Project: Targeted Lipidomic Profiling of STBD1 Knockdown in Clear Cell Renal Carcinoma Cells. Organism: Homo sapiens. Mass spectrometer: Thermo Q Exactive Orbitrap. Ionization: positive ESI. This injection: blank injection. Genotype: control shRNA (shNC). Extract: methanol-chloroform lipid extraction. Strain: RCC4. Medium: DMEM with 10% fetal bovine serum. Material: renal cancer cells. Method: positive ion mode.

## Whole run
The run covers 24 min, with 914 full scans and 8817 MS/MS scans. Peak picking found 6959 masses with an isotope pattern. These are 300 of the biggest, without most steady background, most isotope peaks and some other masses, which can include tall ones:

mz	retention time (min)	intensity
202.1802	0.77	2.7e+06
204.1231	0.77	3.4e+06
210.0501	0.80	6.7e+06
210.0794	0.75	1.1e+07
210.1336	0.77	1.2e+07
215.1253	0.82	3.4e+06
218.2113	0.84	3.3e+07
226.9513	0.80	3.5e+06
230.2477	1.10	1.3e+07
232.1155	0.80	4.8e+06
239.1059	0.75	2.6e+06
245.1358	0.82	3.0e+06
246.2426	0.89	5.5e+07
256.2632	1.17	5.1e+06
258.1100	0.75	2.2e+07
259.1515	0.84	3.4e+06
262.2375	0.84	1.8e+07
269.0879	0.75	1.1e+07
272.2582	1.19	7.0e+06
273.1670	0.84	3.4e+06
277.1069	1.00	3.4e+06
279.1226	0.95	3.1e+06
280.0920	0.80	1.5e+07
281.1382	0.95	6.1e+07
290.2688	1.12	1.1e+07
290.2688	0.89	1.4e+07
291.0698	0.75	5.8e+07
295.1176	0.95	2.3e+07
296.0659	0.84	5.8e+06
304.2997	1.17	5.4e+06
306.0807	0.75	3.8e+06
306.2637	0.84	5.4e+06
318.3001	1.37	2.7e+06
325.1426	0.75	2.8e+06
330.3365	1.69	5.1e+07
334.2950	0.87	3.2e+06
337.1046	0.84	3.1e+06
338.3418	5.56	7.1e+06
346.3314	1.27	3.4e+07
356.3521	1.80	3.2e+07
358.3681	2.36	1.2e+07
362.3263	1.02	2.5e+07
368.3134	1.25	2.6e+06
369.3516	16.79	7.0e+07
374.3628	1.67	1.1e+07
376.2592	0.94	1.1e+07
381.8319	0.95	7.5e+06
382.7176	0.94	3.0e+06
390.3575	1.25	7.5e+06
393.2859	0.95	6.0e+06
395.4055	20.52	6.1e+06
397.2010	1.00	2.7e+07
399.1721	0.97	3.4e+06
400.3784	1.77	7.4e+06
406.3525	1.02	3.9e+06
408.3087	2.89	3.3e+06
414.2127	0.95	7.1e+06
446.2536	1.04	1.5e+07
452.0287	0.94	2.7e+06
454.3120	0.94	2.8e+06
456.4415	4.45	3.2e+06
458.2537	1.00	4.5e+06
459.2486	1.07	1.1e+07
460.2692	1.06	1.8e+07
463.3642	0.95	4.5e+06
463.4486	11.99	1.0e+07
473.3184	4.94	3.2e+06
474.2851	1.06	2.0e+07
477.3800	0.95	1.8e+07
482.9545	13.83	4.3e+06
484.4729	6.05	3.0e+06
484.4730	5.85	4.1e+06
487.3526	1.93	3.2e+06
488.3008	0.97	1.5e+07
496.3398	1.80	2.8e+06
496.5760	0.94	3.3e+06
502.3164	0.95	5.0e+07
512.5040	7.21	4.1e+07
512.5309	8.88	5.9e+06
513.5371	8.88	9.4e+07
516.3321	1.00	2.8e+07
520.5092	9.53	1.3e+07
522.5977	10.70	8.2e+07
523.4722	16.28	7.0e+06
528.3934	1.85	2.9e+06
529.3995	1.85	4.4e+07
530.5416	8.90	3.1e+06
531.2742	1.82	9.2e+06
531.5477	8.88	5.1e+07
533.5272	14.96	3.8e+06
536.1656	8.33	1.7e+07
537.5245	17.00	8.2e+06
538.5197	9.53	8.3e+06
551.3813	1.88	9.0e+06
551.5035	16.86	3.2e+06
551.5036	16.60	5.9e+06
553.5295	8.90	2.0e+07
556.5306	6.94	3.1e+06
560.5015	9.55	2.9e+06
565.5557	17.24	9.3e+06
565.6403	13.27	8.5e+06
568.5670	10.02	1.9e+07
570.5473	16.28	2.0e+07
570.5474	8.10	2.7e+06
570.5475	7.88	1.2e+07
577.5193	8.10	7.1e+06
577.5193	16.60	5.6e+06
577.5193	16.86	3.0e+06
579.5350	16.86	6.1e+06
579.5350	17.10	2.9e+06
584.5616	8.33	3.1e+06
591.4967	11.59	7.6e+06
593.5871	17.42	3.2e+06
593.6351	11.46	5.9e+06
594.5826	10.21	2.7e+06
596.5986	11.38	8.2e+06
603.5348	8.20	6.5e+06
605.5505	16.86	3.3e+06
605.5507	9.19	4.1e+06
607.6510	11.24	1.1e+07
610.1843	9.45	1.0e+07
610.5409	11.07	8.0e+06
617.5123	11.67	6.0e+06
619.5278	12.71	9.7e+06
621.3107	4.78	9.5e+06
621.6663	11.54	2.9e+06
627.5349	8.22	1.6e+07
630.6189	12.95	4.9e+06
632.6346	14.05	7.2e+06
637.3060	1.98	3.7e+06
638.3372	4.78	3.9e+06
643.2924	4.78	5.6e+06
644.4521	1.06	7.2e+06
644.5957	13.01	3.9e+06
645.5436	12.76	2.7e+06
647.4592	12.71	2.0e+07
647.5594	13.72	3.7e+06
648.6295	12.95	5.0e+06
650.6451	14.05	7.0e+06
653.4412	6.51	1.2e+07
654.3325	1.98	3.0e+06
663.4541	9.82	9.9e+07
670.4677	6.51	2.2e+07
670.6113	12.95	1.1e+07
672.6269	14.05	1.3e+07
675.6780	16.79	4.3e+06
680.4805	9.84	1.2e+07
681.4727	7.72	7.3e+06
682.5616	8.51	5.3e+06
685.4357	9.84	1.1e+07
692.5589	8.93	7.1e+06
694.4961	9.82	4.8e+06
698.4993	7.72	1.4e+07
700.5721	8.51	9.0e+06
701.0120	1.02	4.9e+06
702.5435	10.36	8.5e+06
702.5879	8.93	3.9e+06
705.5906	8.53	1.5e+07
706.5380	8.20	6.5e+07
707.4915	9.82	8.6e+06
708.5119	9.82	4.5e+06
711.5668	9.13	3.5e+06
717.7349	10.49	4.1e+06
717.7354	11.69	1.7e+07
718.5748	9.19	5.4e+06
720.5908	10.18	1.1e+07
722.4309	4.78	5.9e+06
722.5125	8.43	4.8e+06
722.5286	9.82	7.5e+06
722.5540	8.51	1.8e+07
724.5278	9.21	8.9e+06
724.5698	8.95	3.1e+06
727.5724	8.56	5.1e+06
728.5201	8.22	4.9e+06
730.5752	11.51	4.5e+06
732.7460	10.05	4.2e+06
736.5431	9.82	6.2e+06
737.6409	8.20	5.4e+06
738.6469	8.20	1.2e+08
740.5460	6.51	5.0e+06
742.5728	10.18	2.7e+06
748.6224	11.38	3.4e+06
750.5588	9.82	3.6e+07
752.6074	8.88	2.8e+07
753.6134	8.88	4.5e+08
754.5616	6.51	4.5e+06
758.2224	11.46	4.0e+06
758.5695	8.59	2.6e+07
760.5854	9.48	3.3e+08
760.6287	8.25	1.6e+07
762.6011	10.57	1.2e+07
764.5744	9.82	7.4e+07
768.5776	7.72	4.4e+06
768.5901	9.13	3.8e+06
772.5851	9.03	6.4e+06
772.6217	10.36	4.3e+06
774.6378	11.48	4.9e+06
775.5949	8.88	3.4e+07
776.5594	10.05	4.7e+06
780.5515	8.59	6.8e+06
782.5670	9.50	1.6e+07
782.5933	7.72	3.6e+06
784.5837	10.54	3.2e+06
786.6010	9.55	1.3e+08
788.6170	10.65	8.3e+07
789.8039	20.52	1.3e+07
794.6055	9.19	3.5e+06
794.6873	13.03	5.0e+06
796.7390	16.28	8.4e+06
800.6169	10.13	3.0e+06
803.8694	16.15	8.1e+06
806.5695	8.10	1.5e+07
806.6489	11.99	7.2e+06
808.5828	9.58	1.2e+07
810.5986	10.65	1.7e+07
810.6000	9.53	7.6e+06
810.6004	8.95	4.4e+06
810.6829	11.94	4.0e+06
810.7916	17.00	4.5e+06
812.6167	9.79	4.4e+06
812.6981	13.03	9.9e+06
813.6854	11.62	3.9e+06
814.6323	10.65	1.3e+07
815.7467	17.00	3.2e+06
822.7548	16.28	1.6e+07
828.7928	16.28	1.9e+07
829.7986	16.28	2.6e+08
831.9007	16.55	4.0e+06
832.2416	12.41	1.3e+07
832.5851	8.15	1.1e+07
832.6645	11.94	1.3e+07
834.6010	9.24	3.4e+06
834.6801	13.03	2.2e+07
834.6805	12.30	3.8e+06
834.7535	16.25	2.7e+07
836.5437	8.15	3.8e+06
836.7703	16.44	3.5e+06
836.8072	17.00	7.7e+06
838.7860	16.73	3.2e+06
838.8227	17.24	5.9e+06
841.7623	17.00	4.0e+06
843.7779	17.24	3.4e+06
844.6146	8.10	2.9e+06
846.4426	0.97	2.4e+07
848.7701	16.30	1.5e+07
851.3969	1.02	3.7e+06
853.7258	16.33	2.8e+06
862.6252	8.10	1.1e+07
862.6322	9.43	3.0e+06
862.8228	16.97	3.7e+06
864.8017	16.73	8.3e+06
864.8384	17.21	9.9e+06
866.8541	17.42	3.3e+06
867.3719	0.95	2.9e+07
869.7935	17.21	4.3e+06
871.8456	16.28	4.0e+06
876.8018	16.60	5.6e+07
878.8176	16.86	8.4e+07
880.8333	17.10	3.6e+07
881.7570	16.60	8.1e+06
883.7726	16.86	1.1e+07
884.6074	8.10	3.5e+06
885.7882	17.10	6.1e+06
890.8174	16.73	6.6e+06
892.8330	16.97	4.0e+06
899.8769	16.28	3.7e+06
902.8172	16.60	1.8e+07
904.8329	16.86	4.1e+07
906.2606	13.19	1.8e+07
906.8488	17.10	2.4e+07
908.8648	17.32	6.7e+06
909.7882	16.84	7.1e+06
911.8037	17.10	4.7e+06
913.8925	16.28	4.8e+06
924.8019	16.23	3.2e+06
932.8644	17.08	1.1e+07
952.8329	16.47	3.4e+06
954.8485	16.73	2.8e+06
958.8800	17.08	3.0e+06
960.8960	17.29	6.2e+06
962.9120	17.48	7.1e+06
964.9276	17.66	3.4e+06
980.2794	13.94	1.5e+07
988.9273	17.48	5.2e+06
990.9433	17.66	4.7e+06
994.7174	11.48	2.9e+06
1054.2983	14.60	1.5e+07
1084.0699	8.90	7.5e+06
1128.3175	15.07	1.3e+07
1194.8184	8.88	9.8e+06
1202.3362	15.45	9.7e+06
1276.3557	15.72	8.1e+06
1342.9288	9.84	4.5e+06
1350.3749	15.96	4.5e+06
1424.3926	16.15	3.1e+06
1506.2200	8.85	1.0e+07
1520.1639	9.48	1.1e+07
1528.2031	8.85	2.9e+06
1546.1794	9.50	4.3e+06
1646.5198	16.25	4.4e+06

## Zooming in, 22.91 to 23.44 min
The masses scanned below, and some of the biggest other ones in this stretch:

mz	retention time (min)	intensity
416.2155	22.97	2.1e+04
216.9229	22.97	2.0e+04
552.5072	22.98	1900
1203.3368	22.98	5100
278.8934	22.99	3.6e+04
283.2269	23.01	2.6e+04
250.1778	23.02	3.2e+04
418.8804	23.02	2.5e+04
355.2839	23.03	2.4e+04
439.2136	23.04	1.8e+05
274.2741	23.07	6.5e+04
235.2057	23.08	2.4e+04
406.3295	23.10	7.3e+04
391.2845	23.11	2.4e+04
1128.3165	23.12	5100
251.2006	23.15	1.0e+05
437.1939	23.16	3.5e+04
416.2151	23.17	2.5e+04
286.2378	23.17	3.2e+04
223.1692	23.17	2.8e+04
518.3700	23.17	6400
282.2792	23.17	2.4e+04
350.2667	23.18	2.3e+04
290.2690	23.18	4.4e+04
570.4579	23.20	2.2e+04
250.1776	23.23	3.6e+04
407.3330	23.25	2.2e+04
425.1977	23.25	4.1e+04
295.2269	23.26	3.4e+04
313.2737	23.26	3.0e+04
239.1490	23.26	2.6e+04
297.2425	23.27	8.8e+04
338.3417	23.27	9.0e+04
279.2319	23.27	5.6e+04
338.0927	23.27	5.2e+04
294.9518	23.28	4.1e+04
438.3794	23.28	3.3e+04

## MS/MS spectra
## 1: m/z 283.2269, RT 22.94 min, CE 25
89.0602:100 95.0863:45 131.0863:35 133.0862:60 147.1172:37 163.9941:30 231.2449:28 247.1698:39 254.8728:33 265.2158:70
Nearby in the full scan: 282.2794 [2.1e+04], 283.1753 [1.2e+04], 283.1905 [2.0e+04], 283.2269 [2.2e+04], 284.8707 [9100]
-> Tentative composition C17H31O3+. The spectrum may be mixed.
Peak formulas, by exact mass: 147.1172 C11H15+ | 131.0863 C10H11+ | 95.0863 C7H11+ (loss of C10H20O3)

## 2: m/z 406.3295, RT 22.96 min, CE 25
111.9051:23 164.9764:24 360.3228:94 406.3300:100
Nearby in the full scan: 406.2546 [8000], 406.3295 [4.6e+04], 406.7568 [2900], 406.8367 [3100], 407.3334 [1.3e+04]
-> Tentative composition C23H45NNaO3+. Another ion of the same compound would help confirm this.

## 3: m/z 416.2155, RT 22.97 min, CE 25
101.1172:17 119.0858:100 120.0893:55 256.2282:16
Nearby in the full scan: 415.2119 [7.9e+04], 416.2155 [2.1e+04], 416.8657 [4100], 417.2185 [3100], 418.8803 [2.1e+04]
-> Tentative composition C24H31O6+. The selected precursor is its M+1 isotope peak.

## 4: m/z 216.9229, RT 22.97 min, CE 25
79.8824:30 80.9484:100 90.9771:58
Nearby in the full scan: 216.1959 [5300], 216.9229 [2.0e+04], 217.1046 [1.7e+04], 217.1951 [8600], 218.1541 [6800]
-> Probably not a sample metabolite as such: salt cluster ion, C2H2O4ClNa4+. This scan alone may not settle the call. The spectrum may be mixed.

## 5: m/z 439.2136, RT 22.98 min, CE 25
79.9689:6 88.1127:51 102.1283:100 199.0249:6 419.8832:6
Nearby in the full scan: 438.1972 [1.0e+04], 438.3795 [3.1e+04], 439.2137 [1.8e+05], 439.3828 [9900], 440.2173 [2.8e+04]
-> Fragments with one fitting formula: 102.1283 C6H16N+, 88.1127 C5H14N+. No formula scored well. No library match.

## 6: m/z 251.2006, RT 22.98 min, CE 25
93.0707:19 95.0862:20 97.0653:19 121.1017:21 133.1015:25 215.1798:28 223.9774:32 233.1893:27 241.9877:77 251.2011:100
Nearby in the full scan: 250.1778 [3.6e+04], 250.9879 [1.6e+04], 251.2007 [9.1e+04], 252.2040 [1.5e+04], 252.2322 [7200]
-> Composition C16H27O2+; not identified further.
Peak formulas, by exact mass: 251.2011 C16H27O2+ precursor | 215.1798 C16H23+ (loss of 2 H2O) | 133.1015 C10H13+ (loss of C6H14O2) | 121.1017 C9H13+ (loss of C7H14O2) | 97.0653 C6H9O+ (loss of C10H18O) | 95.0862 C7H11+ (loss of C9H16O2) | 93.0707 C7H9+ (loss of C9H18O2)

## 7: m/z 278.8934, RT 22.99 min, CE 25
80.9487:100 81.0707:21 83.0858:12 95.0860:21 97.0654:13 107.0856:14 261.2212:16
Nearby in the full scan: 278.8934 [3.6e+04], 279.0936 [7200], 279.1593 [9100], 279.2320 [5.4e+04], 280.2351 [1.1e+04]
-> Reads as inorganic or metal-containing ion. This scan alone may not settle the call. The spectrum may be mixed.

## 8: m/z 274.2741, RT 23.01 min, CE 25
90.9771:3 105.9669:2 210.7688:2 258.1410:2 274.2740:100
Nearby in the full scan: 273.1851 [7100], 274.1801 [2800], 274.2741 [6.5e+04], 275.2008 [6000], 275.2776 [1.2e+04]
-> Tentative composition C16H36NO2+.

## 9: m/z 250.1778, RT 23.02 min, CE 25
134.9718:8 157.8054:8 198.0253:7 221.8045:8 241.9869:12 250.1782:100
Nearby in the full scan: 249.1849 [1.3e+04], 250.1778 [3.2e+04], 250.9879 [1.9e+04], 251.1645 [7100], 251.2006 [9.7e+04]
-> Composition C13H25NNaO2+; not identified further. Another ion of the same compound would help confirm this.

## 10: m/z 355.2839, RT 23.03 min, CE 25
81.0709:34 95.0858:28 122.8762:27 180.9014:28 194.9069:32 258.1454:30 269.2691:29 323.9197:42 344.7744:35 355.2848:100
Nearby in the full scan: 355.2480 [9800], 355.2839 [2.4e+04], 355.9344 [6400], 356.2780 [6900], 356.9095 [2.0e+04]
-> Tentative composition C21H39O4+. This scan alone may not settle the call. Much of the strong signal is not assigned to this ion.

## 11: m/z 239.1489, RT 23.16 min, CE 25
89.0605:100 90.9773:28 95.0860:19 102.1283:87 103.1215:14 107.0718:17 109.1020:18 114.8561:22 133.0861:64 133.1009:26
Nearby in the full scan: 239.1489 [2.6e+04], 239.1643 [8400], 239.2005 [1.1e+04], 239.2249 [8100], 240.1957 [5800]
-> [M+H]+ of C10H22O6; best candidate, uncertain: pentaethylene glycol, OCCOCCOCCOCCOCCO. The spectrum may be mixed.
Structure candidates for C10H22O6 [M+H]+, most likely first: 0.51 pentaethylene glycol, OCCOCCOCCOCCOCCO | 0.49 something else
Peak formulas, by exact mass: 133.0861 C6H13O3+ (loss of C4H10O3) | 109.1020 C8H13+ | 107.0718 C4H11O3+ (loss of C6H12O3) | 95.0860 C7H11+ | 89.0605 C4H9O2+ (loss of C6H14O4)

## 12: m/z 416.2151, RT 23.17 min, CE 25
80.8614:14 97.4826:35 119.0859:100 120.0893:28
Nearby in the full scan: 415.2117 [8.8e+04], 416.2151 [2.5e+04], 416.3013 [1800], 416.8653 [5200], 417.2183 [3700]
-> Tentative composition C24H31O6+. The selected precursor is its M+1 isotope peak.

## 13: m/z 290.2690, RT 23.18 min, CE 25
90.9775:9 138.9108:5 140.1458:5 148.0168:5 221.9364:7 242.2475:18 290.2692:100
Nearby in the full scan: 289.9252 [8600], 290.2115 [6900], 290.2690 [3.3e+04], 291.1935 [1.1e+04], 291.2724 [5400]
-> Tentative composition C16H36NO3+. This scan alone may not settle the call.

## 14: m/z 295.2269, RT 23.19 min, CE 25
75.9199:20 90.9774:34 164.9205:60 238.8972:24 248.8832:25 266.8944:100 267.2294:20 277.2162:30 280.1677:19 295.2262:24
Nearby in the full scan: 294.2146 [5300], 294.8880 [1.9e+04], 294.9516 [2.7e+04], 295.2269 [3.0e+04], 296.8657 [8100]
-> Tentative composition C18H31O3+. The call may need more than this one scan. Much of the strong signal is not assigned to this ion. The spectrum may be mixed.

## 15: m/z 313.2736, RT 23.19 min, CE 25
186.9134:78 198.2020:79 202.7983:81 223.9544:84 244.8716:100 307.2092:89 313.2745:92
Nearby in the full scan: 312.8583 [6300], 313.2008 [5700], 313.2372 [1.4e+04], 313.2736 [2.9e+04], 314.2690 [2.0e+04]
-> Composition C19H37O3+; not identified further. This scan alone may not settle the call. Much of the strong signal is not assigned to this ion. The spectrum may be mixed.

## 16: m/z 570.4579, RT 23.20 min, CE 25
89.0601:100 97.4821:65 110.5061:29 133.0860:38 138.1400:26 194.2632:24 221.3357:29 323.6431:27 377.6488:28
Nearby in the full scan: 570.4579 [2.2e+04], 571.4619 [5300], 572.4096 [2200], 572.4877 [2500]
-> [M+NH4]+ of C29H60O9; a weak lead is CCCCCCCCCCCCCOCCOCCOCCOCCOCCOCCOCCOCCO or something close to it. Much of the strong signal is not assigned to this ion.

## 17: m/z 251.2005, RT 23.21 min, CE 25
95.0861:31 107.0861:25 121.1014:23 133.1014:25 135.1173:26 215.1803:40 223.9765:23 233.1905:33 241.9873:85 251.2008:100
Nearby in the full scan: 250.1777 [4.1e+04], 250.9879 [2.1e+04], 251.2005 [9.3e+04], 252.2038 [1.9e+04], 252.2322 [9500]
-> Composition C16H27O2+; not identified further.
Peak formulas, by exact mass: 251.2008 C16H27O2+ precursor | 233.1905 C16H25O+ (loss of H2O) | 215.1803 C16H23+ (loss of 2 H2O) | 135.1173 C10H15+ (loss of C6H12O2) | 133.1014 C10H13+ (loss of C6H14O2) | 121.1014 C9H13+ (loss of C7H14O2) | 107.0861 C8H11+ (loss of C8H16O2) | 95.0861 C7H11+ (loss of C9H16O2)

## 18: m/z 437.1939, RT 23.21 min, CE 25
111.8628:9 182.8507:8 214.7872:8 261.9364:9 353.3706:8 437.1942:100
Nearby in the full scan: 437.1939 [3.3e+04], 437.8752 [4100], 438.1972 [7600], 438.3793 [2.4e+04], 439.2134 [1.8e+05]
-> Tentative composition C24H30NaO6+. Another ion of the same compound would help confirm this.

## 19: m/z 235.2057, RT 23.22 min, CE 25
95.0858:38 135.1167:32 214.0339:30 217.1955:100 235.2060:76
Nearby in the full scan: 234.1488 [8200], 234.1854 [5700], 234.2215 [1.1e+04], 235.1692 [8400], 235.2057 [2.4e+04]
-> Composition C16H27O+; not identified further.
Structure candidates for C16H26O [M+H]+, most likely first: 0.12 C=C1C2CC(CC2C2CCCC(O)C2)C1(C)C | 0.05 tetracyclo[10.2.2.01,10.04,9]hexadecan-14-ol, OC1CC2CCC13CCC1CCCCC1C3C2 | 0.04 2-(1-adamantyl)cyclohexan-1-ol, OC1CCCCC1C12CC3CC(CC(C3)C1)C2 | 0.79 something else
Peak formulas, by exact mass: 235.2060 C16H27O+ precursor | 217.1955 C16H25+ (loss of H2O) | 135.1167 C10H15+ (loss of C6H12O) | 95.0858 C7H11+ (loss of C9H16O)

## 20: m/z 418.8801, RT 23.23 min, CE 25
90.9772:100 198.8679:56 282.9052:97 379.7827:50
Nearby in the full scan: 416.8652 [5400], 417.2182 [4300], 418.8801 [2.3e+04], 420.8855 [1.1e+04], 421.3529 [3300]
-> Reads as inorganic or metal-containing ion.

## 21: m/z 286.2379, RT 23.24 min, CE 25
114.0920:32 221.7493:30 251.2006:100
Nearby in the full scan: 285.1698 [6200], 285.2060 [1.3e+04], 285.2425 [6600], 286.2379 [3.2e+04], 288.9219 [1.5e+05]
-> Composition C16H32NO3+; not identified further. This scan alone may not settle the call.

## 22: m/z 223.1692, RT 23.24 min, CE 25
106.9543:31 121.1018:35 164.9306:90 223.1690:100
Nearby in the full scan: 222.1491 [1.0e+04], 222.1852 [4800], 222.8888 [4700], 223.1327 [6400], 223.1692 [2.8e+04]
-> Composition C14H23O2+; not identified further. This scan alone may not settle the call.

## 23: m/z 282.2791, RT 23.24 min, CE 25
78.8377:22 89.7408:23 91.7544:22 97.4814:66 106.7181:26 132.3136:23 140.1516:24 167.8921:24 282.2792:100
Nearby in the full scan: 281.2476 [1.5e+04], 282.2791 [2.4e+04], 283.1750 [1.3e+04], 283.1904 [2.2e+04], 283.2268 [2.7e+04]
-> Tentative composition C18H36NO+. This scan alone may not settle the call. Much of the strong signal is not assigned to this ion.

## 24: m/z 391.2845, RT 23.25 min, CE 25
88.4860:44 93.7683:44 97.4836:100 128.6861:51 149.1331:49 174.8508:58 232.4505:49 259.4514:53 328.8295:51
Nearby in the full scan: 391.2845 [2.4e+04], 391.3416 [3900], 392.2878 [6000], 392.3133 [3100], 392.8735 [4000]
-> Tentative composition C24H39O4+. Much of the strong signal is not assigned to this ion.

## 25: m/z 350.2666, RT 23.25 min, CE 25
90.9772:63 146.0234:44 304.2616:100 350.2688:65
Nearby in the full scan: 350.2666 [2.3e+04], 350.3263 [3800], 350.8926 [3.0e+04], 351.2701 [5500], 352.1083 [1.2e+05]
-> Tentative composition C19H37NNaO3+. This scan alone may not settle the call.

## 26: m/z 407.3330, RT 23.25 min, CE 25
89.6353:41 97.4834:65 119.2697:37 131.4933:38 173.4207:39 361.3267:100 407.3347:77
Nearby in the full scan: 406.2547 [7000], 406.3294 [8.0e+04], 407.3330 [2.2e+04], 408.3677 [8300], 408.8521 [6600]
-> Tentative composition C23H45NNaO3+. The selected precursor is its M+1 isotope peak.

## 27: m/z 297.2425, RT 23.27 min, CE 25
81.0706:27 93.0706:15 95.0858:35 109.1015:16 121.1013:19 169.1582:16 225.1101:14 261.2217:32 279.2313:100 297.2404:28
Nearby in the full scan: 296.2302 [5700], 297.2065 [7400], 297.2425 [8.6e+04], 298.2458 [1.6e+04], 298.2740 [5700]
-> Composition C18H33O3+; not identified further.

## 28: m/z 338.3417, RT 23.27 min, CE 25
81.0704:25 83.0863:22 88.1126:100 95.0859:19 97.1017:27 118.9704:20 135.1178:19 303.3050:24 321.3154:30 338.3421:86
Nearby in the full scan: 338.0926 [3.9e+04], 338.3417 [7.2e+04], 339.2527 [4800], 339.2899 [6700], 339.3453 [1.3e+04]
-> Likely the lipid FA 22:1 amide (C22H43NO, [M+H]+).
Peak formulas, by exact mass: 338.3421 C22H44NO+ precursor | 135.1178 C10H15+ | 97.1017 C7H13+ | 95.0859 C7H11+ | 88.1126 C5H14N+ | 83.0863 C6H11+ | 81.0704 C6H9+

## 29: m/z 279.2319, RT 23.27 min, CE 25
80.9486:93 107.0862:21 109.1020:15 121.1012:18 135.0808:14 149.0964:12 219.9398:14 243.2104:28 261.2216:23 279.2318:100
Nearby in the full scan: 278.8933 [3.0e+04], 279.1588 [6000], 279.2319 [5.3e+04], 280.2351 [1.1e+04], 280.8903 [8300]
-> Tentative composition C18H31O2+. The spectrum may be mixed.

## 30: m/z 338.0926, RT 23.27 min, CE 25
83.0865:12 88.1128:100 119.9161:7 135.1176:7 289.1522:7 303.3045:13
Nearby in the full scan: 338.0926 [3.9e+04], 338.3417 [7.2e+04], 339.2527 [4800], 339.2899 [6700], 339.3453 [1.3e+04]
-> Fragments with one fitting formula: 135.1176 C10H15+, 88.1128 C5H14N+, 83.0865 C6H11+. No formula scored well. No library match. The spectrum may be mixed.

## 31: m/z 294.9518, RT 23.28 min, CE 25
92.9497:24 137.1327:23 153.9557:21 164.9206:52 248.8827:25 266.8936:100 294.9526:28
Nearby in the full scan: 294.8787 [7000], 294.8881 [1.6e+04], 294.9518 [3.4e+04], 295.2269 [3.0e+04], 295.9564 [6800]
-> Reads as inorganic or metal-containing ion. The spectrum may be mixed.

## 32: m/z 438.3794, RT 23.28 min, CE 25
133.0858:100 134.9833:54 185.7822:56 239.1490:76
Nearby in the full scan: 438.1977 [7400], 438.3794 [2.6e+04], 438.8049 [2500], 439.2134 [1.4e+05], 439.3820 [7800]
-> Tentative composition C23H52NO6+. This scan alone may not settle the call.

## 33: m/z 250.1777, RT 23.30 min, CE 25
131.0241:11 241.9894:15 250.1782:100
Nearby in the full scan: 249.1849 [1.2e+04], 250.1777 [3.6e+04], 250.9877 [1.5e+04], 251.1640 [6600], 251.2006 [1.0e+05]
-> Tentative composition C13H25NNaO2+. Another ion of the same compound would help confirm this.

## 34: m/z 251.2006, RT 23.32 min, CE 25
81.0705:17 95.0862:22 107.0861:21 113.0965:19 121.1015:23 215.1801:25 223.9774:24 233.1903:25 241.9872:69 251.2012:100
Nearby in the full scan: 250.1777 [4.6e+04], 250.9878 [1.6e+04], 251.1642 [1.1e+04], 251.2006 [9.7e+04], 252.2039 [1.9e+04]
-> Composition C16H27O2+; not identified further.
Peak formulas, by exact mass: 251.2012 C16H27O2+ precursor | 233.1903 C16H25O+ (loss of H2O) | 215.1801 C16H23+ (loss of 2 H2O) | 121.1015 C9H13+ (loss of C7H14O2) | 113.0965 C7H13O+ (loss of C9H14O) | 107.0861 C8H11+ (loss of C8H16O2) | 95.0862 C7H11+ (loss of C9H16O2) | 81.0705 C6H9+ (loss of C10H18O2)

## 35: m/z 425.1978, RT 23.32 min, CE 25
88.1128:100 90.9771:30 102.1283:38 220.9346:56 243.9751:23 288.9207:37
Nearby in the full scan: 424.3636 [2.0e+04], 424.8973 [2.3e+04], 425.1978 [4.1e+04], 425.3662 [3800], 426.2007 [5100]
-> Fragments with one fitting formula: 102.1283 C6H16N+, 88.1128 C5H14N+. No formula scored well. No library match.

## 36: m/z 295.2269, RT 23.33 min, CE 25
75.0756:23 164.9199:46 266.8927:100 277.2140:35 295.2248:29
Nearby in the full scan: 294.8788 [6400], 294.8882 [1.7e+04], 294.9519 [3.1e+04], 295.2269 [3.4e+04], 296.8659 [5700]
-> Tentative composition C18H31O3+. Much of the strong signal is not assigned to this ion. The spectrum may be mixed.

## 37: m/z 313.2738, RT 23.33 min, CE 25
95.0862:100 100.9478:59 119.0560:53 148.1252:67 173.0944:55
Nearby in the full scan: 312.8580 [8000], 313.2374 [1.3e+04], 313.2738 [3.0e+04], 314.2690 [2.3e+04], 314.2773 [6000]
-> Composition C19H37O3+; not identified further. Much of the strong signal is not assigned to this ion.

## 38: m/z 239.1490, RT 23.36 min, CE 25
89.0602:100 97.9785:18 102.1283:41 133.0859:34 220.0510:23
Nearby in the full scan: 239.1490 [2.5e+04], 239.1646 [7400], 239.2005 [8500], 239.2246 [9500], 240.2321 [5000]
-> [M+H]+ of C10H22O6; best candidate, uncertain: pentaethylene glycol, OCCOCCOCCOCCOCCO. Likely class: Organooxygen compounds. The spectrum may be mixed.
Structure candidates for C10H22O6 [M+H]+, most likely first: 0.67 pentaethylene glycol, OCCOCCOCCOCCOCCO | 0.33 something else
Peak formulas, by exact mass: 133.0859 C6H13O3+ (loss of C4H10O3) | 89.0602 C4H9O2+ (loss of C6H14O4)

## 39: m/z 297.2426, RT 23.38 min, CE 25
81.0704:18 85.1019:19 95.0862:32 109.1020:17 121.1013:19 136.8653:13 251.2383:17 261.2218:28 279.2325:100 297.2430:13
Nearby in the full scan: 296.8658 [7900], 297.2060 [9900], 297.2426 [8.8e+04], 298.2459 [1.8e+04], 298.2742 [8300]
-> Composition C18H33O3+; not identified further.
Peak formulas, by exact mass: 297.2430 C18H33O3+ precursor | 279.2325 C18H31O2+ (loss of H2O) | 261.2218 C18H29O+ (loss of 2 H2O) | 251.2383 C17H31O+ (loss of CH2O2) | 121.1013 C9H13+ (loss of C9H20O3) | 109.1020 C8H13+ (loss of C10H20O3) | 95.0862 C7H11+ | 85.1019 C6H13+ | 81.0704 C6H9+

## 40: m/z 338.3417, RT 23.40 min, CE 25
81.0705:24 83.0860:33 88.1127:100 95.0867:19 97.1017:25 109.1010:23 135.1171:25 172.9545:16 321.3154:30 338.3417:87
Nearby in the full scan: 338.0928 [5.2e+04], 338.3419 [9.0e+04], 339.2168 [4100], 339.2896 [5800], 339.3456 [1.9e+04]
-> Likely the lipid FA 22:1 amide (C22H43NO, [M+H]+).
Peak formulas, by exact mass: 338.3417 C22H44NO+ precursor | 135.1171 C10H15+ | 109.1010 C8H13+ | 97.1017 C7H13+ | 95.0867 C7H11+ | 88.1127 C5H14N+ | 83.0860 C6H11+ | 81.0705 C6H9+

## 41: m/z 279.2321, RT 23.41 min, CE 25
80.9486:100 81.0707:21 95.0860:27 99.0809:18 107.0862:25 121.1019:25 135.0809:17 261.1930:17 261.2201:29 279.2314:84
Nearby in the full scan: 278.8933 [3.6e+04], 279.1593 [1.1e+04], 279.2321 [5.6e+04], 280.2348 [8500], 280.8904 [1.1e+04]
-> Fragments with one fitting formula: 135.0809 C9H11O+, 121.1019 C9H13+, 107.0862 C8H11+, 99.0809 C6H11O+, 95.0860 C7H11+, 81.0707 C6H9+. No formula scored well. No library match. The spectrum may be mixed.

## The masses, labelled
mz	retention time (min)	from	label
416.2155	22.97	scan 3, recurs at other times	perhaps an isotope peak of C24H31O6+ (perhaps background, or a peak's tail)
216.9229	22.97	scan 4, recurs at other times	probably a salt cluster ion (perhaps background, or a peak's tail)
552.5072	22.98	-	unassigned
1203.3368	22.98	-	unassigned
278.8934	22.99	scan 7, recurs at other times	probably an inorganic or metal-containing ion (perhaps background, or a peak's tail)
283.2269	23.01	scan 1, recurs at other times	tentatively C17H31O3+ (the spectrum may be mixed) (perhaps background, or a peak's tail)
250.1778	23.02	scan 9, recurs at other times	probably C13H25NNaO2+ (perhaps background, or a peak's tail)
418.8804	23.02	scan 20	probably an inorganic or metal-containing ion
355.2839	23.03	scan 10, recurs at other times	tentatively C21H39O4+ (the spectrum may be mixed) (perhaps background, or a peak's tail)
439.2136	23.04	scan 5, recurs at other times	unassigned (perhaps background, or a peak's tail)
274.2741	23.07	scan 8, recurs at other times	tentatively C16H36NO2+ (perhaps background, or a peak's tail)
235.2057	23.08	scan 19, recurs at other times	C16H27O+ (perhaps background, or a peak's tail)
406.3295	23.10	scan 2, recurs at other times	tentatively C23H45NNaO3+ (perhaps background, or a peak's tail)
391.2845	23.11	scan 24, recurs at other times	tentatively C24H39O4+ (the spectrum may be mixed) (perhaps background, or a peak's tail)
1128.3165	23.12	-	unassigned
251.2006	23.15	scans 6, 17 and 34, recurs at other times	C16H27O2+ (perhaps background, or a peak's tail)
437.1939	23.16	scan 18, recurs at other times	tentatively C24H30NaO6+ (perhaps background, or a peak's tail)
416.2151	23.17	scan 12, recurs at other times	perhaps an isotope peak of C24H31O6+ (perhaps background, or a peak's tail)
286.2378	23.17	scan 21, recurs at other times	probably C16H32NO3+ (perhaps background, or a peak's tail)
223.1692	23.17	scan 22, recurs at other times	probably C14H23O2+ (perhaps background, or a peak's tail)
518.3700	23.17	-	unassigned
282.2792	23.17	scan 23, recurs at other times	tentatively C18H36NO+ (the spectrum may be mixed) (perhaps background, or a peak's tail)
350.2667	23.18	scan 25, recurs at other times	tentatively C19H37NNaO3+ (perhaps background, or a peak's tail)
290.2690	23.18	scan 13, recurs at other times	tentatively C16H36NO3+ (perhaps background, or a peak's tail)
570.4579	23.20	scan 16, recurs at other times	tentatively CCCCCCCCCCCCCOCCOCCOCCOCCOCCOCCOCCOCCO or an isomer, C29H60O9 [M+NH4]+ (the spectrum may be mixed), usually a lab contaminant (perhaps background, or a peak's tail)
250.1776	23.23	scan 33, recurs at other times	tentatively C13H25NNaO2+ (perhaps background, or a peak's tail)
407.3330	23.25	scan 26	perhaps an isotope peak of C23H45NNaO3+
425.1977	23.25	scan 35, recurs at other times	unassigned (perhaps background, or a peak's tail)
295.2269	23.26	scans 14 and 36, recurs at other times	tentatively C18H31O3+ (the spectrum may be mixed) (perhaps background, or a peak's tail)
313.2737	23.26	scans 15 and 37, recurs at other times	probably C19H37O3+ (the spectrum may be mixed) (perhaps background, or a peak's tail)
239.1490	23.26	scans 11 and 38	tentatively pentaethylene glycol, C10H22O6 [M+H]+ (the spectrum may be mixed), usually a lab contaminant
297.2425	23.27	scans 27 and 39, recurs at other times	probably C18H33O3+ (perhaps background, or a peak's tail)
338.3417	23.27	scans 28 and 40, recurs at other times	likely FA 22:1 amide, C22H43NO [M+H]+, usually a lab contaminant (perhaps background, or a peak's tail)
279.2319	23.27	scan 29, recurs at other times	tentatively C18H31O2+ (the spectrum may be mixed) (perhaps background, or a peak's tail)
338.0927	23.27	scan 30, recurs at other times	unassigned (perhaps background, or a peak's tail)
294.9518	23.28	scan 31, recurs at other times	probably an inorganic or metal-containing ion (perhaps background, or a peak's tail)
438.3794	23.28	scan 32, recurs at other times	tentatively C23H52NO6+ (perhaps background, or a peak's tail)